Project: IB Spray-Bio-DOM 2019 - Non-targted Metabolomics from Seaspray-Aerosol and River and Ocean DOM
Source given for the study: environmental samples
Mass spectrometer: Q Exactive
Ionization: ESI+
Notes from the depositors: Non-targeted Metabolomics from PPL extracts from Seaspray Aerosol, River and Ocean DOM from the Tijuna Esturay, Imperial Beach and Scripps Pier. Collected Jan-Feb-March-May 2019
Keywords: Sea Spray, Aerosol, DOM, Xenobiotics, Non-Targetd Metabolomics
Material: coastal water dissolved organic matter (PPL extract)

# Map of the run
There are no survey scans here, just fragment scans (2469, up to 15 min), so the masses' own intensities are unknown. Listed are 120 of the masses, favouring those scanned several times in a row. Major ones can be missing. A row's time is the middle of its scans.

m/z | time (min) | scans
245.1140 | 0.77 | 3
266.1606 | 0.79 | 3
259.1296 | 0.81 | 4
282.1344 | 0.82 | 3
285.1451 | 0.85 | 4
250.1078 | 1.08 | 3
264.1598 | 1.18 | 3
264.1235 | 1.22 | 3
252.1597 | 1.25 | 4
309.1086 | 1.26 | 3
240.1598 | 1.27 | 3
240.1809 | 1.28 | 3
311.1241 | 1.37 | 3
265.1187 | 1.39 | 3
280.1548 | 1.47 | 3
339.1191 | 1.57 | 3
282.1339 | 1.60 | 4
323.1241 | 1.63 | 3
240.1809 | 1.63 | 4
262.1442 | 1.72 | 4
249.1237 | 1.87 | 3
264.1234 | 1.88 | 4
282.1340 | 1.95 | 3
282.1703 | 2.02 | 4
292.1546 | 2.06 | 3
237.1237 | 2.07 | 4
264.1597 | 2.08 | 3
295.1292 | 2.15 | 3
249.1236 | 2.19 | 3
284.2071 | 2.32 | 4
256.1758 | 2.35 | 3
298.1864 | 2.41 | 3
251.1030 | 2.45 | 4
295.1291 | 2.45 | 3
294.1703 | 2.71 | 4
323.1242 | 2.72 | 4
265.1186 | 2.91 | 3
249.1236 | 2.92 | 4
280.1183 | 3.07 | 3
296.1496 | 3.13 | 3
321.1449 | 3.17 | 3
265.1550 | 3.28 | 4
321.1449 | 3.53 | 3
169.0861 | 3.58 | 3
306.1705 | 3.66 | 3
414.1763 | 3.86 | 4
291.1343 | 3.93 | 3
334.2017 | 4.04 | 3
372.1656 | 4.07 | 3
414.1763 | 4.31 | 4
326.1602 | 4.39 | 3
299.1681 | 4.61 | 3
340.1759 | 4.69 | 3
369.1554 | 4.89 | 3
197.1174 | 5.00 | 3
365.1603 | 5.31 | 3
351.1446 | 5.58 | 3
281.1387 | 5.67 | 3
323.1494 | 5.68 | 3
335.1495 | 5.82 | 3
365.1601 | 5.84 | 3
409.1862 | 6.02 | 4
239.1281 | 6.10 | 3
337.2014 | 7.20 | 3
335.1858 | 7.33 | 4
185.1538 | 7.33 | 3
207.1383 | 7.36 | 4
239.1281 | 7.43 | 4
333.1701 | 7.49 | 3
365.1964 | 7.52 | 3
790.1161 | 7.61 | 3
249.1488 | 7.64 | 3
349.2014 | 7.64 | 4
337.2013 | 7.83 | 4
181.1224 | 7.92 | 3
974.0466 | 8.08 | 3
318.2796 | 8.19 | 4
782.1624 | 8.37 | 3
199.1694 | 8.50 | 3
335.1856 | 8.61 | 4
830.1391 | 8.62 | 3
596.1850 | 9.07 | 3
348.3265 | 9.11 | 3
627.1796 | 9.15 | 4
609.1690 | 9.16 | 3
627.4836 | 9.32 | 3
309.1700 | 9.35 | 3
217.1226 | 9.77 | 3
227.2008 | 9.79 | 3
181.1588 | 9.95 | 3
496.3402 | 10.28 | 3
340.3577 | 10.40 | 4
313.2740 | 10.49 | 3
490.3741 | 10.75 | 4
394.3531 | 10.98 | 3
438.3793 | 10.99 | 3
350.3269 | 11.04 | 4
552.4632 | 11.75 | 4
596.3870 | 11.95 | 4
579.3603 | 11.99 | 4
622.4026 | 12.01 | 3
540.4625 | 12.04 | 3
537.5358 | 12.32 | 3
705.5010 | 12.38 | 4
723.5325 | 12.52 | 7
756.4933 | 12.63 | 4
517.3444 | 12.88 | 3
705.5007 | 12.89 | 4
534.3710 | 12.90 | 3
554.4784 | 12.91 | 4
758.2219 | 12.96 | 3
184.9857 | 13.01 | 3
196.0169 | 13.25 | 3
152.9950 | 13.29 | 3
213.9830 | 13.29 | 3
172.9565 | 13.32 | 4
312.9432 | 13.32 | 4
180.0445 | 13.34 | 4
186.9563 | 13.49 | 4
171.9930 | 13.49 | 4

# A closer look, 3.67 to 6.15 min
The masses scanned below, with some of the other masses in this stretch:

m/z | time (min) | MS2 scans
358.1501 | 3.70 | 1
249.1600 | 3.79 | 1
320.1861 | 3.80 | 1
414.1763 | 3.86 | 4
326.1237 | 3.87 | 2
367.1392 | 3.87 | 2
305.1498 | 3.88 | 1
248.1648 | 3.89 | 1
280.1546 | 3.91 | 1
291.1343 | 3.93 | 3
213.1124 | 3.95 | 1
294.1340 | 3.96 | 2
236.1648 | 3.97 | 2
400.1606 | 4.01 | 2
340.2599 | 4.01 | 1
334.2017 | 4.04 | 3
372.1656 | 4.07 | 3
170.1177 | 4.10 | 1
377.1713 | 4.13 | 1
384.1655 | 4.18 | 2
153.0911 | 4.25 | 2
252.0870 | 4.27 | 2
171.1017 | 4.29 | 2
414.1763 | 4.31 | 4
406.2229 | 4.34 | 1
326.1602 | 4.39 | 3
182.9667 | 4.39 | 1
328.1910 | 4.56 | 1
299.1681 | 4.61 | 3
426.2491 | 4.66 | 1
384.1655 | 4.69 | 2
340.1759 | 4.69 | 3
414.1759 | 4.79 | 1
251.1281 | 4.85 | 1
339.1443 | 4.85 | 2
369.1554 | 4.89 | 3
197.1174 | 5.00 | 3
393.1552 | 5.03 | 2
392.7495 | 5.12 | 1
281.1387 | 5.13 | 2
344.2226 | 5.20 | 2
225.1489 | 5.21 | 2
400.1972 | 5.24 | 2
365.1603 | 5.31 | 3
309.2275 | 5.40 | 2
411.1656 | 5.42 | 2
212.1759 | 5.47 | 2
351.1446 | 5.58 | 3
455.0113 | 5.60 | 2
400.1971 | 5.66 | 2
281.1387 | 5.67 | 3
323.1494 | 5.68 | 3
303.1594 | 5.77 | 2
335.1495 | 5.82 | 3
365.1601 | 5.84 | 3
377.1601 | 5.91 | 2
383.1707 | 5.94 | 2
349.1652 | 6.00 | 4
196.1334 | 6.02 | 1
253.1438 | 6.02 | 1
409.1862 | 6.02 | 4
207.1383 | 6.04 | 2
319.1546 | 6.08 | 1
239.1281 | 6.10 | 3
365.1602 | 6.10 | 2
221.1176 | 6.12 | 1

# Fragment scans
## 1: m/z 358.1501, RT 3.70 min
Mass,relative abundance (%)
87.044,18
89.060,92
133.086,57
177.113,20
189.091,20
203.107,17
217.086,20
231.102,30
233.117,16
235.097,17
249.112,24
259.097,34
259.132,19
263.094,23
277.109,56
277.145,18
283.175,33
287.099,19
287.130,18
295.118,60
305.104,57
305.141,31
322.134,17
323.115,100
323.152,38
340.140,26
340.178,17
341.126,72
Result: Composition C16H24NO8+; not identified further. A better scan would help confirm this. Confidence 0.98.
Peaks: m/z 340.140 C16H22NO7+ loss of H2O; m/z 295.118 C15H19O6+ loss of CH5NO2; m/z 259.097 C15H15O4+; m/z 249.112 C14H17O4+ loss of C2H7NO4; m/z 235.097 C13H15O4+ loss of C3H9NO4; m/z 233.117 C14H17O3+ loss of C2H7NO5; m/z 231.102 C14H15O3+; m/z 217.086 C13H13O3+; m/z 203.107 C13H15O2+ loss of C3H9NO6; m/z 189.091 C12H13O2+ loss of C4H11NO6; m/z 177.113 C8H17O4+ loss of C8H7NO4; m/z 133.086 C6H13O3+; m/z 89.060 C4H9O2+; m/z 87.044 C4H7O2+

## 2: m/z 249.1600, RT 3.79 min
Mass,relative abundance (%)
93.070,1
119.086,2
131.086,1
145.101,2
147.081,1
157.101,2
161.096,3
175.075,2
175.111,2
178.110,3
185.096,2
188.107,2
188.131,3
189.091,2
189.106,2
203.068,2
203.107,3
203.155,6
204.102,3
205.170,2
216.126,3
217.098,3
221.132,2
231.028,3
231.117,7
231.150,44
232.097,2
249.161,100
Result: Composition C14H21N2O2+; not identified further. Confidence 0.97.
Peaks: m/z 249.161 precursor; m/z 231.150 C14H19N2O+ loss of H2O; m/z 205.170 C13H21N2+ loss of CO2; m/z 204.102 C12H14NO2+ loss of C2H7N; m/z 203.155 C13H19N2+ loss of CH2O2; m/z 203.107 C13H15O2+ loss of CH6N2; m/z 189.091 C12H13O2+ loss of C2H8N2; m/z 175.111 C12H15O+ loss of C2H6N2O; m/z 161.096 C11H13O+ loss of C3H8N2O; m/z 157.101 C12H13+ loss of C2H8N2O2; m/z 119.086 C9H11+ loss of C5H10N2O2

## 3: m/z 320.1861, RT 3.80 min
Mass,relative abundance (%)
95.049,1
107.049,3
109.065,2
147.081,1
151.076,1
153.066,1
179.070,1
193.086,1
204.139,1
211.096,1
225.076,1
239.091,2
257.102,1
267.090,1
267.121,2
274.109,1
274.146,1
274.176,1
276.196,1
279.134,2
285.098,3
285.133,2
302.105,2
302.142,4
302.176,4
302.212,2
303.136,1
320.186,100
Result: Ion formula probably C18H26NO4+. Confidence 0.85.
Peaks: m/z 320.186 precursor; m/z 302.176 C18H24NO3+ loss of H2O; m/z 276.196 C17H26NO2+ loss of CO2; m/z 211.096 C11H15O4+ loss of C7H11N; m/z 204.139 C13H18NO+ loss of C5H8O3; m/z 193.086 C11H13O3+ loss of C7H13NO; m/z 179.070 C10H11O3+ loss of C8H15NO; m/z 151.076 C9H11O2+ loss of C9H15NO2; m/z 147.081 C10H11O+ loss of C8H15NO3; m/z 109.065 C7H9O+; m/z 107.049 C7H7O+; m/z 95.049 C6H7O+

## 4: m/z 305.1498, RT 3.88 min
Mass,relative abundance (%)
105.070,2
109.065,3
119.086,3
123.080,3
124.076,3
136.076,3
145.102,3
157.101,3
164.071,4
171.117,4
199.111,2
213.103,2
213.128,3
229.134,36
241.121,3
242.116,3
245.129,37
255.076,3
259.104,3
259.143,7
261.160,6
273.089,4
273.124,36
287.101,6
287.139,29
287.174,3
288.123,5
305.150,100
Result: Composition C16H21N2O4+; not identified further. Confidence 0.99.
Peaks: m/z 305.150 precursor; m/z 288.123 C16H18NO4+ loss of NH3; m/z 287.139 C16H19N2O3+ loss of H2O; m/z 273.124 C15H17N2O3+ loss of CH4O; m/z 261.160 C15H21N2O2+ loss of CO2; m/z 245.129 C14H17N2O2+ loss of C2H4O2; m/z 229.134 C14H17N2O+ loss of C2H4O3; m/z 213.128 C15H17O+ loss of CH4N2O3; m/z 213.103 C13H13N2O+ loss of C3H8O3; m/z 199.111 C14H15O+ loss of C2H6N2O3; m/z 171.117 C13H15+ loss of C3H6N2O4; m/z 164.071 C9H10NO2+ loss of C7H11NO2; m/z 157.101 C12H13+ loss of C4H8N2O4; m/z 145.102 C11H13+ loss of C5H8N2O4; m/z 136.076 C8H10NO+ loss of C8H11NO3; m/z 124.076 C7H10NO+ loss of C9H11NO3; m/z 123.080 C8H11O+ loss of C8H10N2O3; m/z 119.086 C9H11+ loss of C7H10N2O4; m/z 109.065 C7H9O+ loss of C9H12N2O3; m/z 105.070 C8H9+

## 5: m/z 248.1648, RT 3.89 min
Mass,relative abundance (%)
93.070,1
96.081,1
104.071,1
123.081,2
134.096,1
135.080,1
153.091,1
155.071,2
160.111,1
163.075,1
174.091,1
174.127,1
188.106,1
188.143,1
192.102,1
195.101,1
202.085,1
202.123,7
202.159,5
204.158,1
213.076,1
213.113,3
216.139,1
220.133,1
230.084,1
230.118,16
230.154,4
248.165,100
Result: C15H22NO2+; most likely C15H21NO2 as [M+H]+. No structure assigned.

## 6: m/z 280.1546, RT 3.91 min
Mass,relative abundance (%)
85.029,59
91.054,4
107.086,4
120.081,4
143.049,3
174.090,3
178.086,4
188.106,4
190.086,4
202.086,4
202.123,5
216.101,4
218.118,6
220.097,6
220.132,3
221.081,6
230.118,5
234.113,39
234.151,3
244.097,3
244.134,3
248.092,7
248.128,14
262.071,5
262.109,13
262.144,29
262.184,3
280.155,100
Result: Composition C15H22NO4+; not identified further. A better scan would help confirm this. Confidence 0.98.
Peaks: m/z 280.155 precursor; m/z 262.144 C15H20NO3+ loss of H2O; m/z 248.128 C14H18NO3+ loss of CH4O; m/z 244.134 C15H18NO2+ loss of 2 H2O; m/z 234.113 C13H16NO3+ loss of C2H6O; m/z 230.118 C14H16NO2+; m/z 221.081 C12H13O4+ loss of C3H9N; m/z 220.097 C12H14NO3+ loss of C3H8O; m/z 218.118 C13H16NO2+ loss of C2H6O2; m/z 216.101 C13H14NO2+; m/z 202.123 C13H16NO+ loss of C2H6O3; m/z 202.086 C12H12NO2+; m/z 190.086 C11H12NO2+ loss of C4H10O2; m/z 178.086 C10H12NO2+ loss of C5H10O2; m/z 143.049 C10H7O+; m/z 120.081 C8H10N+ loss of C7H12O4; m/z 107.086 C8H11+ loss of C7H11NO4; m/z 91.054 C7H7+ loss of C8H15NO4; m/z 85.029 C4H5O2+ loss of C11H17NO2

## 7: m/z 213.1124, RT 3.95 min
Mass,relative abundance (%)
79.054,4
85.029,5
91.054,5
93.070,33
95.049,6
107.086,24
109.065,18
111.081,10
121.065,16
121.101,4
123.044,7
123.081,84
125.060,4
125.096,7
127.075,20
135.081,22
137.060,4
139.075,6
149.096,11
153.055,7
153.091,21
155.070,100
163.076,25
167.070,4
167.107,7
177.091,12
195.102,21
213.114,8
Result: Composition C11H17O4+; not identified further. Confidence 1.00.
Peaks: m/z 213.114 precursor; m/z 195.102 C11H15O3+ loss of H2O; m/z 177.091 C11H13O2+ loss of 2 H2O; m/z 167.107 C10H15O2+ loss of CH2O2; m/z 167.070 C9H11O3+ loss of C2H6O; m/z 163.076 C10H11O2+; m/z 155.070 C8H11O3+ loss of C3H6O; m/z 153.091 C9H13O2+ loss of C2H4O2; m/z 153.055 C8H9O3+ loss of C3H8O; m/z 149.096 C10H13O+ loss of CH2O2 + H2O; m/z 139.075 C8H11O2+ loss of C3H6O2; m/z 135.081 C9H11O+ loss of C2H6O3; m/z 127.075 C7H11O2+ loss of C4H6O2; m/z 125.096 C8H13O+ loss of C3H4O3; m/z 123.081 C8H11O+ loss of C3H6O3; m/z 123.044 C7H7O2+ loss of C4H10O2; m/z 121.065 C8H9O+ loss of C3H8O3; m/z 111.081 C7H11O+ loss of C4H6O3; m/z 109.065 C7H9O+ loss of C4H8O3; m/z 107.086 C8H11+ loss of C3H6O4; m/z 95.049 C6H7O+ loss of C5H10O3; m/z 93.070 C7H9+ loss of C4H8O4; m/z 91.054 C7H7+ loss of C4H10O4; m/z 85.029 C4H5O2+ loss of C7H12O2; m/z 79.054 C6H7+ loss of C5H10O4

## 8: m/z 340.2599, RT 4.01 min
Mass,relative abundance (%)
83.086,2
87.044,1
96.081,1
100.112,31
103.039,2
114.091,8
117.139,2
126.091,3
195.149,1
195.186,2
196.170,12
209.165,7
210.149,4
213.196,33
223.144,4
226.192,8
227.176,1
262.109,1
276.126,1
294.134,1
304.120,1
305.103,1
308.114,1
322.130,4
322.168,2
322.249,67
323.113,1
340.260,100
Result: C18H34N3O3+; most likely C18H33N3O3 as [M+H]+. No structure assigned. Confidence 0.92.
Peaks: m/z 340.260 precursor; m/z 322.249 C18H32N3O2+ loss of H2O; m/z 226.192 C12H24N3O+ loss of C6H10O2; m/z 223.144 C12H19N2O2+ loss of C6H15NO; m/z 213.196 C12H25N2O+ loss of C6H9NO2; m/z 210.149 C12H20NO2+ loss of C6H14N2O; m/z 209.165 C12H21N2O+ loss of C6H13NO2; m/z 196.170 C12H22NO+ loss of C6H12N2O2; m/z 114.091 C6H12NO+; m/z 100.112 C6H14N+
Structure candidates for C18H33N3O3 [M+H]+, most likely first: O=C1CCCCCNC(=O)CCCCC(=O)NCCCCCCN1 (in silico) (17%); O=C1CCCCCNC(=O)CCCCCNC(=O)CCCCCN1 (12%); something else (71%)

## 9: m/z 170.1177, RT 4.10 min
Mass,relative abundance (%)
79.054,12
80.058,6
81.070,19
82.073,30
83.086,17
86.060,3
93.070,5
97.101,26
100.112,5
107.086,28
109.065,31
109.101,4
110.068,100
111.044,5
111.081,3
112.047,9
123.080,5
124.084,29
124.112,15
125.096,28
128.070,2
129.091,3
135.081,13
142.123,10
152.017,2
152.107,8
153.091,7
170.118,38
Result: Composition C9H16NO2+; not identified further. Confidence 1.00.
Peaks: m/z 170.118 precursor; m/z 153.091 C9H13O2+ loss of NH3; m/z 152.107 C9H14NO+ loss of H2O; m/z 142.123 C8H16NO+ loss of CO; m/z 135.081 C9H11O+ loss of H2O + NH3; m/z 125.096 C8H13O+ loss of CH3NO; m/z 124.112 C8H14N+ loss of CH2O2; m/z 123.080 C8H11O+ loss of CH5NO; m/z 111.044 C6H7O2+ loss of C3H9N; m/z 109.065 C7H9O+ loss of C2H7NO; m/z 107.086 C8H11+ loss of CH5NO2; m/z 100.112 C6H14N+ loss of C3H2O2; m/z 97.101 C7H13+ loss of C2H3NO2; m/z 93.070 C7H9+ loss of C2H7NO2; m/z 83.086 C6H11+ loss of C3H5NO2; m/z 81.070 C6H9+ loss of C3H7NO2; m/z 79.054 C6H7+ loss of C3H9NO2

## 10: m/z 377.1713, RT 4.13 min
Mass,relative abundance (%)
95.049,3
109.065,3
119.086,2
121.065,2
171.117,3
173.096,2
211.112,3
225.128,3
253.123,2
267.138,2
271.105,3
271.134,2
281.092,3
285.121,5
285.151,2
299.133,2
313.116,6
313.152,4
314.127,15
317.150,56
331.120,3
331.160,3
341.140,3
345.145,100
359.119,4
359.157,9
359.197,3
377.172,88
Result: C19H25N2O6+; most likely C19H24N2O6 as [M+H]+. No structure assigned. Confidence 0.94.
Peaks: m/z 377.172 precursor; m/z 345.145 C18H21N2O5+ loss of CH4O; m/z 317.150 C17H21N2O4+ loss of C2H4O2; m/z 314.127 C17H18N2O4+•

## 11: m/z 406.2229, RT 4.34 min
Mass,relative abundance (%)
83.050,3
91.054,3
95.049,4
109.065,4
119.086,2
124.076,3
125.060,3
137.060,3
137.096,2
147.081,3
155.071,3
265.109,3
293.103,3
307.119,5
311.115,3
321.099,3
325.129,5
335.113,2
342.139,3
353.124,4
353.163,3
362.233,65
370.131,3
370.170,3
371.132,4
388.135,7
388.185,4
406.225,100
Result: Formula candidates: C22H32NO6+ 0.41. Neutral losses: CO2 to 362.233. Low-mass fragments fit 109.065 C7H9O+, 95.049 C6H7O+.

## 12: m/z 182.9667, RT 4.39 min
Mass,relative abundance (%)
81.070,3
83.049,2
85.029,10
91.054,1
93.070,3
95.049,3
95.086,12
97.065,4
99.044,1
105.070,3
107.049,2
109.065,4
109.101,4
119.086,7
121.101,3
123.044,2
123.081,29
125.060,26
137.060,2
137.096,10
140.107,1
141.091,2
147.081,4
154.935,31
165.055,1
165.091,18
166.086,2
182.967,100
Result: Neutral losses: C2H4 to 154.935.

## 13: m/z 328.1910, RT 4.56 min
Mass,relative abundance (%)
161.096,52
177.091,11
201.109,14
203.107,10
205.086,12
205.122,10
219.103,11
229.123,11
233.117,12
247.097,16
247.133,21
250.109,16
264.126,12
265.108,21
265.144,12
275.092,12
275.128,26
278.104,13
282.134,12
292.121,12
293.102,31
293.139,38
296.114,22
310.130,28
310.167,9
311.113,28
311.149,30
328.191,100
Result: Ion formula probably C20H26NO3+.

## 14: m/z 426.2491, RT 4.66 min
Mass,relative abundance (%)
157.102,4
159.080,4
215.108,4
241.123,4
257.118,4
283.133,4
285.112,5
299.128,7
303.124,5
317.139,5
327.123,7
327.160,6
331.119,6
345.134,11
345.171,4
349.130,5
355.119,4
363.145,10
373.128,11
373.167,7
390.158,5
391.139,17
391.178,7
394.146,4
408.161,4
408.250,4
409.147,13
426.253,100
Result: Low-mass fragments fit 157.102 C12H13+.

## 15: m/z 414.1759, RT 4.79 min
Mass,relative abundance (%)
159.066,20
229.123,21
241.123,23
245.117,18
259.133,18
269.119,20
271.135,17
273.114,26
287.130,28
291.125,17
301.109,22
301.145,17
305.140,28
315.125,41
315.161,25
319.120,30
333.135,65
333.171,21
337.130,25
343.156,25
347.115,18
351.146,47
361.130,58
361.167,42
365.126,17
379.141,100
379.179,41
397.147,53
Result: C19H28NO9+; most likely C19H24O9 as [M+NH4]+. No structure assigned.

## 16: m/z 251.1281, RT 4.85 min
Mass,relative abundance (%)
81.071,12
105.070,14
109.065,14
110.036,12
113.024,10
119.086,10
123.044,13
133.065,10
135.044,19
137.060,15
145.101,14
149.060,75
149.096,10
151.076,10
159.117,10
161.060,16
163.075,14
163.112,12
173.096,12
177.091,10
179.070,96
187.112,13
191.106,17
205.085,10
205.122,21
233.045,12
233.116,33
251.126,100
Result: Neutral losses: H2O to 233.116, CH2O2 to 205.122, C2H4O2 to 191.106, C6H10O4 to 105.070. Low-mass fragments fit 163.112 C11H15O+, 159.117 C12H15+, 151.076 C9H11O2+, 149.096 C10H13O+, 145.101 C11H13+, 137.060 C8H9O2+, 123.044 C7H7O2+, 119.086 C9H11+, 113.024 C5H5O3+, 109.065 C7H9O+, 105.070 C8H9+.

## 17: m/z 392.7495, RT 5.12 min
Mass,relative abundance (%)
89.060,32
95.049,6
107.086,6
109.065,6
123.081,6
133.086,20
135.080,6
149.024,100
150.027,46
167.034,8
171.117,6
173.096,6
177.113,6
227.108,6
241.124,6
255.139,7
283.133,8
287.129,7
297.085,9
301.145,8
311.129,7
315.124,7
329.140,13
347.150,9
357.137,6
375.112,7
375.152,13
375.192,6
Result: Low-mass fragments fit 171.117 C13H15+, 135.080 C9H11O+, 133.086 C6H13O3+, 123.081 C8H11O+, 109.065 C7H9O+, 107.086 C8H11+, 95.049 C6H7O+, 89.060 C4H9O2+.

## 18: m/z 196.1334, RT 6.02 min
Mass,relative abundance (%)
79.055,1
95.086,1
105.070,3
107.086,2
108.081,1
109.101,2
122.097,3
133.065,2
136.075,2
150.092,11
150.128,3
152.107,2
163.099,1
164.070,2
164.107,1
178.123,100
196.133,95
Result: Composition C11H18NO2+; not identified further. Confidence 1.00.
Peaks: m/z 196.133 precursor; m/z 178.123 C11H16NO+ loss of H2O; m/z 150.092 C9H12NO+ loss of C2H6O

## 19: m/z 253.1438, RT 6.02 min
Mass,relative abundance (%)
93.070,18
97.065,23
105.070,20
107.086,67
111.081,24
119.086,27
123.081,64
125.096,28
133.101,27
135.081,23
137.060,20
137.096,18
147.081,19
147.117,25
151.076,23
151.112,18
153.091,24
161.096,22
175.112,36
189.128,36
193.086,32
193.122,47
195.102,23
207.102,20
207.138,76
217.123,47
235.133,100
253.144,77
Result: C14H21O4+; most likely C14H20O4 as [M+H]+. No structure assigned. Confidence 0.72.
Peaks: m/z 253.144 precursor; m/z 235.133 C14H19O3+ loss of H2O; m/z 217.123 C14H17O2+ loss of 2 H2O; m/z 207.138 C13H19O2+ loss of CH2O2; m/z 207.102 C12H15O3+ loss of C2H6O; m/z 195.102 C11H15O3+ loss of C3H6O; m/z 193.122 C12H17O2+ loss of C2H4O2; m/z 193.086 C11H13O3+ loss of C3H8O; m/z 189.128 C13H17O+ loss of CH2O2 + H2O; m/z 175.112 C12H15O+ loss of C2H6O3; m/z 161.096 C11H13O+ loss of C3H8O3; m/z 153.091 C9H13O2+ loss of C5H8O2; m/z 151.112 C10H15O+ loss of C4H6O3; m/z 151.076 C9H11O2+ loss of C5H10O2; m/z 147.117 C11H15+ loss of C3H6O4; m/z 147.081 C10H11O+ loss of C4H10O3; m/z 137.096 C9H13O+ loss of C5H8O3; m/z 137.060 C8H9O2+ loss of C6H12O2; m/z 135.081 C9H11O+ loss of C5H10O3; m/z 133.101 C10H13+ loss of C4H8O4; m/z 125.096 C8H13O+ loss of C6H8O3; m/z 123.081 C8H11O+ loss of C6H10O3; m/z 119.086 C9H11+ loss of C5H10O4; m/z 111.081 C7H11O+ loss of C7H10O3; m/z 107.086 C8H11+ loss of C6H10O4; m/z 105.070 C8H9+ loss of C6H12O4; m/z 97.065 C6H9O+ loss of C8H12O3; m/z 93.070 C7H9+ loss of C7H12O4

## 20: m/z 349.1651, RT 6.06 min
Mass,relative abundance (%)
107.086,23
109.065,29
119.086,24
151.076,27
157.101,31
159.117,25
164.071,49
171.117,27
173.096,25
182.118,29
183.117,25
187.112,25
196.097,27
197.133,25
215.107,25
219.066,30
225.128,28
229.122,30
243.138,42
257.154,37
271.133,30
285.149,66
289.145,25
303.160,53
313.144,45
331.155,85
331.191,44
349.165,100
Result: Composition C19H25O6+; not identified further. Confidence 1.00.
Peaks: m/z 349.165 precursor; m/z 331.155 C19H23O5+ loss of H2O; m/z 313.144 C19H21O4+ loss of 2 H2O; m/z 303.160 C18H23O4+ loss of CH2O2; m/z 289.145 C17H21O4+ loss of C2H4O2; m/z 285.149 C18H21O3+ loss of CH2O2 + H2O; m/z 271.133 C17H19O3+ loss of C2H6O3; m/z 257.154 C17H21O2+ loss of C2H4O4; m/z 243.138 C16H19O2+ loss of C3H6O4; m/z 229.122 C15H17O2+ loss of C4H8O4; m/z 225.128 C16H17O+ loss of C3H8O5; m/z 219.066 C12H11O4+ loss of C7H14O2; m/z 215.107 C14H15O2+ loss of C5H10O4; m/z 197.133 C15H17+ loss of C4H8O6; m/z 187.112 C13H15O+ loss of C6H10O5; m/z 183.117 C14H15+ loss of C5H10O6; m/z 173.096 C12H13O+ loss of C7H12O5; m/z 171.117 C13H15+ loss of C6H10O6; m/z 159.117 C12H15+ loss of C7H10O6; m/z 157.101 C12H13+ loss of C7H12O6; m/z 151.076 C9H11O2+ loss of C10H14O4; m/z 119.086 C9H11+; m/z 109.065 C7H9O+; m/z 107.086 C8H11+

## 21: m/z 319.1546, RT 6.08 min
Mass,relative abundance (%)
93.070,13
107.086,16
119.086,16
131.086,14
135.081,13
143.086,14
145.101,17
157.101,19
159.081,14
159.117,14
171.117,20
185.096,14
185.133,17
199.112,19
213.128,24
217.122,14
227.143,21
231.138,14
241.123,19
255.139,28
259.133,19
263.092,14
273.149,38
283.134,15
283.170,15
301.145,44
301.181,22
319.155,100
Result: Composition C18H23O5+; not identified further. Confidence 1.00.
Peaks: m/z 319.155 precursor; m/z 301.145 C18H21O4+ loss of H2O; m/z 283.134 C18H19O3+ loss of 2 H2O; m/z 273.149 C17H21O3+ loss of CH2O2; m/z 263.092 C14H15O5+ loss of C4H8; m/z 259.133 C16H19O3+ loss of C2H4O2; m/z 255.139 C17H19O2+ loss of CH2O2 + H2O; m/z 241.123 C16H17O2+ loss of C2H6O3; m/z 231.138 C15H19O2+ loss of C3H4O3; m/z 227.143 C16H19O+ loss of C2H4O4; m/z 217.122 C14H17O2+ loss of C4H6O3; m/z 213.128 C15H17O+ loss of C3H6O4; m/z 199.112 C14H15O+ loss of C4H8O4; m/z 185.133 C14H17+ loss of C4H6O5; m/z 185.096 C13H13O+ loss of C5H10O4; m/z 171.117 C13H15+ loss of C5H8O5; m/z 159.117 C12H15+ loss of C6H8O5; m/z 159.081 C11H11O+ loss of C7H12O4; m/z 157.101 C12H13+ loss of C6H10O5; m/z 145.101 C11H13+ loss of C7H10O5; m/z 143.086 C11H11+ loss of C7H12O5; m/z 135.081 C9H11O+ loss of C9H12O4; m/z 131.086 C10H11+ loss of C8H12O5; m/z 119.086 C9H11+; m/z 107.086 C8H11+; m/z 93.070 C7H9+

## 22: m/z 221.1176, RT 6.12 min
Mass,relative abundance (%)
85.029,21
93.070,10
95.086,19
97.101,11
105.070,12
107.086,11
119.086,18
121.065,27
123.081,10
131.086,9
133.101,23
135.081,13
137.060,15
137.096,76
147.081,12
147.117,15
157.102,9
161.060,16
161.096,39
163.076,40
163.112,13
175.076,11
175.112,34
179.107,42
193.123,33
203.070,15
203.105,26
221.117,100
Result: Composition C13H17O3+; not identified further. Confidence 1.00.
Peaks: m/z 221.117 precursor; m/z 193.123 C12H17O2+ loss of CO; m/z 179.107 C11H15O2+ loss of C2H2O; m/z 175.112 C12H15O+ loss of CH2O2; m/z 175.076 C11H11O2+ loss of C2H6O; m/z 163.112 C11H15O+ loss of C2H2O2; m/z 163.076 C10H11O2+ loss of C3H6O; m/z 161.096 C11H13O+ loss of C2H4O2; m/z 161.060 C10H9O2+ loss of C3H8O; m/z 157.102 C12H13+ loss of CH2O2 + H2O; m/z 147.117 C11H15+ loss of C2H2O3; m/z 147.081 C10H11O+ loss of C3H6O2; m/z 137.096 C9H13O+ loss of C4H4O2; m/z 137.060 C8H9O2+ loss of C5H8O; m/z 135.081 C9H11O+ loss of C4H6O2; m/z 133.101 C10H13+ loss of C3H4O3; m/z 131.086 C10H11+ loss of C3H6O3; m/z 123.081 C8H11O+ loss of C5H6O2; m/z 121.065 C8H9O+ loss of C5H8O2; m/z 119.086 C9H11+ loss of C4H6O3; m/z 107.086 C8H11+ loss of C5H6O3; m/z 105.070 C8H9+ loss of C5H8O3; m/z 97.101 C7H13+ loss of C6H4O3; m/z 95.086 C7H11+ loss of C6H6O3; m/z 93.070 C7H9+ loss of C6H8O3; m/z 85.029 C4H5O2+ loss of C9H12O

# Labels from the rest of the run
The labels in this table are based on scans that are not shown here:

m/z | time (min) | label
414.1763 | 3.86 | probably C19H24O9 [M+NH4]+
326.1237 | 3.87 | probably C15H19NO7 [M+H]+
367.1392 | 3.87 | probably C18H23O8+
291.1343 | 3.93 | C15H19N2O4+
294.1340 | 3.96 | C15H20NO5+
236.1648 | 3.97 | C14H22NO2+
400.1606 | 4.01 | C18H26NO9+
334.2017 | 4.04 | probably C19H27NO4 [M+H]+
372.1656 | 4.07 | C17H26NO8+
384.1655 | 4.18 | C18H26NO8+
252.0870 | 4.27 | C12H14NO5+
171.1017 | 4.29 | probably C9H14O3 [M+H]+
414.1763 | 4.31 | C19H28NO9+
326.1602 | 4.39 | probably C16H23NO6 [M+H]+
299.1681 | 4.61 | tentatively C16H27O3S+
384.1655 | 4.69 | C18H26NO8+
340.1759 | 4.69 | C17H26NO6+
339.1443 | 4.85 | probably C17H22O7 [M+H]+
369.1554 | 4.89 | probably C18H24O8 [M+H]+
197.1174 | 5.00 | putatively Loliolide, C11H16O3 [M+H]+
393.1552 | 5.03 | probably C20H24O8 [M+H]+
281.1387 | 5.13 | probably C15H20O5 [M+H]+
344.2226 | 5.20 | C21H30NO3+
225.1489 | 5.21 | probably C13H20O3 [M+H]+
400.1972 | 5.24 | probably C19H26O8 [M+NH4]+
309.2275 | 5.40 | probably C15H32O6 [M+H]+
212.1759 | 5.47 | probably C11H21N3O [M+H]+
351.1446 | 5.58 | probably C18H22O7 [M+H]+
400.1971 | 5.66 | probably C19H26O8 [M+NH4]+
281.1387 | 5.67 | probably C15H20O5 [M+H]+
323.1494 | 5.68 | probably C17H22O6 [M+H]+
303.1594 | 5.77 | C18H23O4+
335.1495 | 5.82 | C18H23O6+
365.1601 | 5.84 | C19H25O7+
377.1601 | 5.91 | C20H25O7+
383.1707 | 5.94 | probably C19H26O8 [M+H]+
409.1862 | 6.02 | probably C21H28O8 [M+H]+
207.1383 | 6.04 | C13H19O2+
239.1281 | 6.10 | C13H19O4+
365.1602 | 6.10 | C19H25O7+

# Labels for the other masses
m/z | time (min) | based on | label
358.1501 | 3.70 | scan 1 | probably C16H24NO8+
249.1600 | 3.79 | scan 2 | C14H21N2O2+
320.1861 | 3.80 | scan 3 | tentatively C18H26NO4+
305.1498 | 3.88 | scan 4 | C16H21N2O4+
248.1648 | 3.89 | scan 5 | probably C15H21NO2 [M+H]+
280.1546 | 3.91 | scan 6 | probably C15H22NO4+
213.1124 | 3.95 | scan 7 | C11H17O4+
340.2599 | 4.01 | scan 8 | probably C18H33N3O3 [M+H]+
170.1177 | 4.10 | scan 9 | C9H16NO2+
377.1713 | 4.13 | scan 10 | probably C19H24N2O6 [M+H]+
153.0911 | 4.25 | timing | probably [M+H-H2O]+ of the molecule that gives 171.1017 (C9H14O3)
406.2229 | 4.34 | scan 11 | unlabelled
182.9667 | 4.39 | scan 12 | unlabelled
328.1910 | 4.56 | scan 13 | tentatively C20H26NO3+
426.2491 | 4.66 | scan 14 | unlabelled
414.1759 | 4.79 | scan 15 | probably C19H24O9 [M+NH4]+
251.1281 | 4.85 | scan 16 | unlabelled
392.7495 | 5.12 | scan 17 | unlabelled
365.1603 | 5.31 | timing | probably [M+H-H2O]+ of the molecule that gives 400.1972 (C19H26O8)
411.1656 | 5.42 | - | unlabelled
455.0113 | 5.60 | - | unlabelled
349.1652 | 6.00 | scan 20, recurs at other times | C19H25O6+ (perhaps background, or a peak's tail)
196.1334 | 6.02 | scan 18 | C11H18NO2+
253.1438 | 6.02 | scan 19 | probably C14H20O4 [M+H]+
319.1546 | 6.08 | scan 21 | C18H23O5+
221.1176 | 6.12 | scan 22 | C13H17O3+

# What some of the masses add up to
- At 4.29 min, 2 masses probably come from one molecule, C9H14O3: 171.1017 [M+H]+ and 153.0911 [M+H-H2O]+.
- At 5.24 min, 2 masses probably come from one molecule, C19H26O8: 400.1972 [M+NH4]+ and 365.1603 [M+H-H2O]+.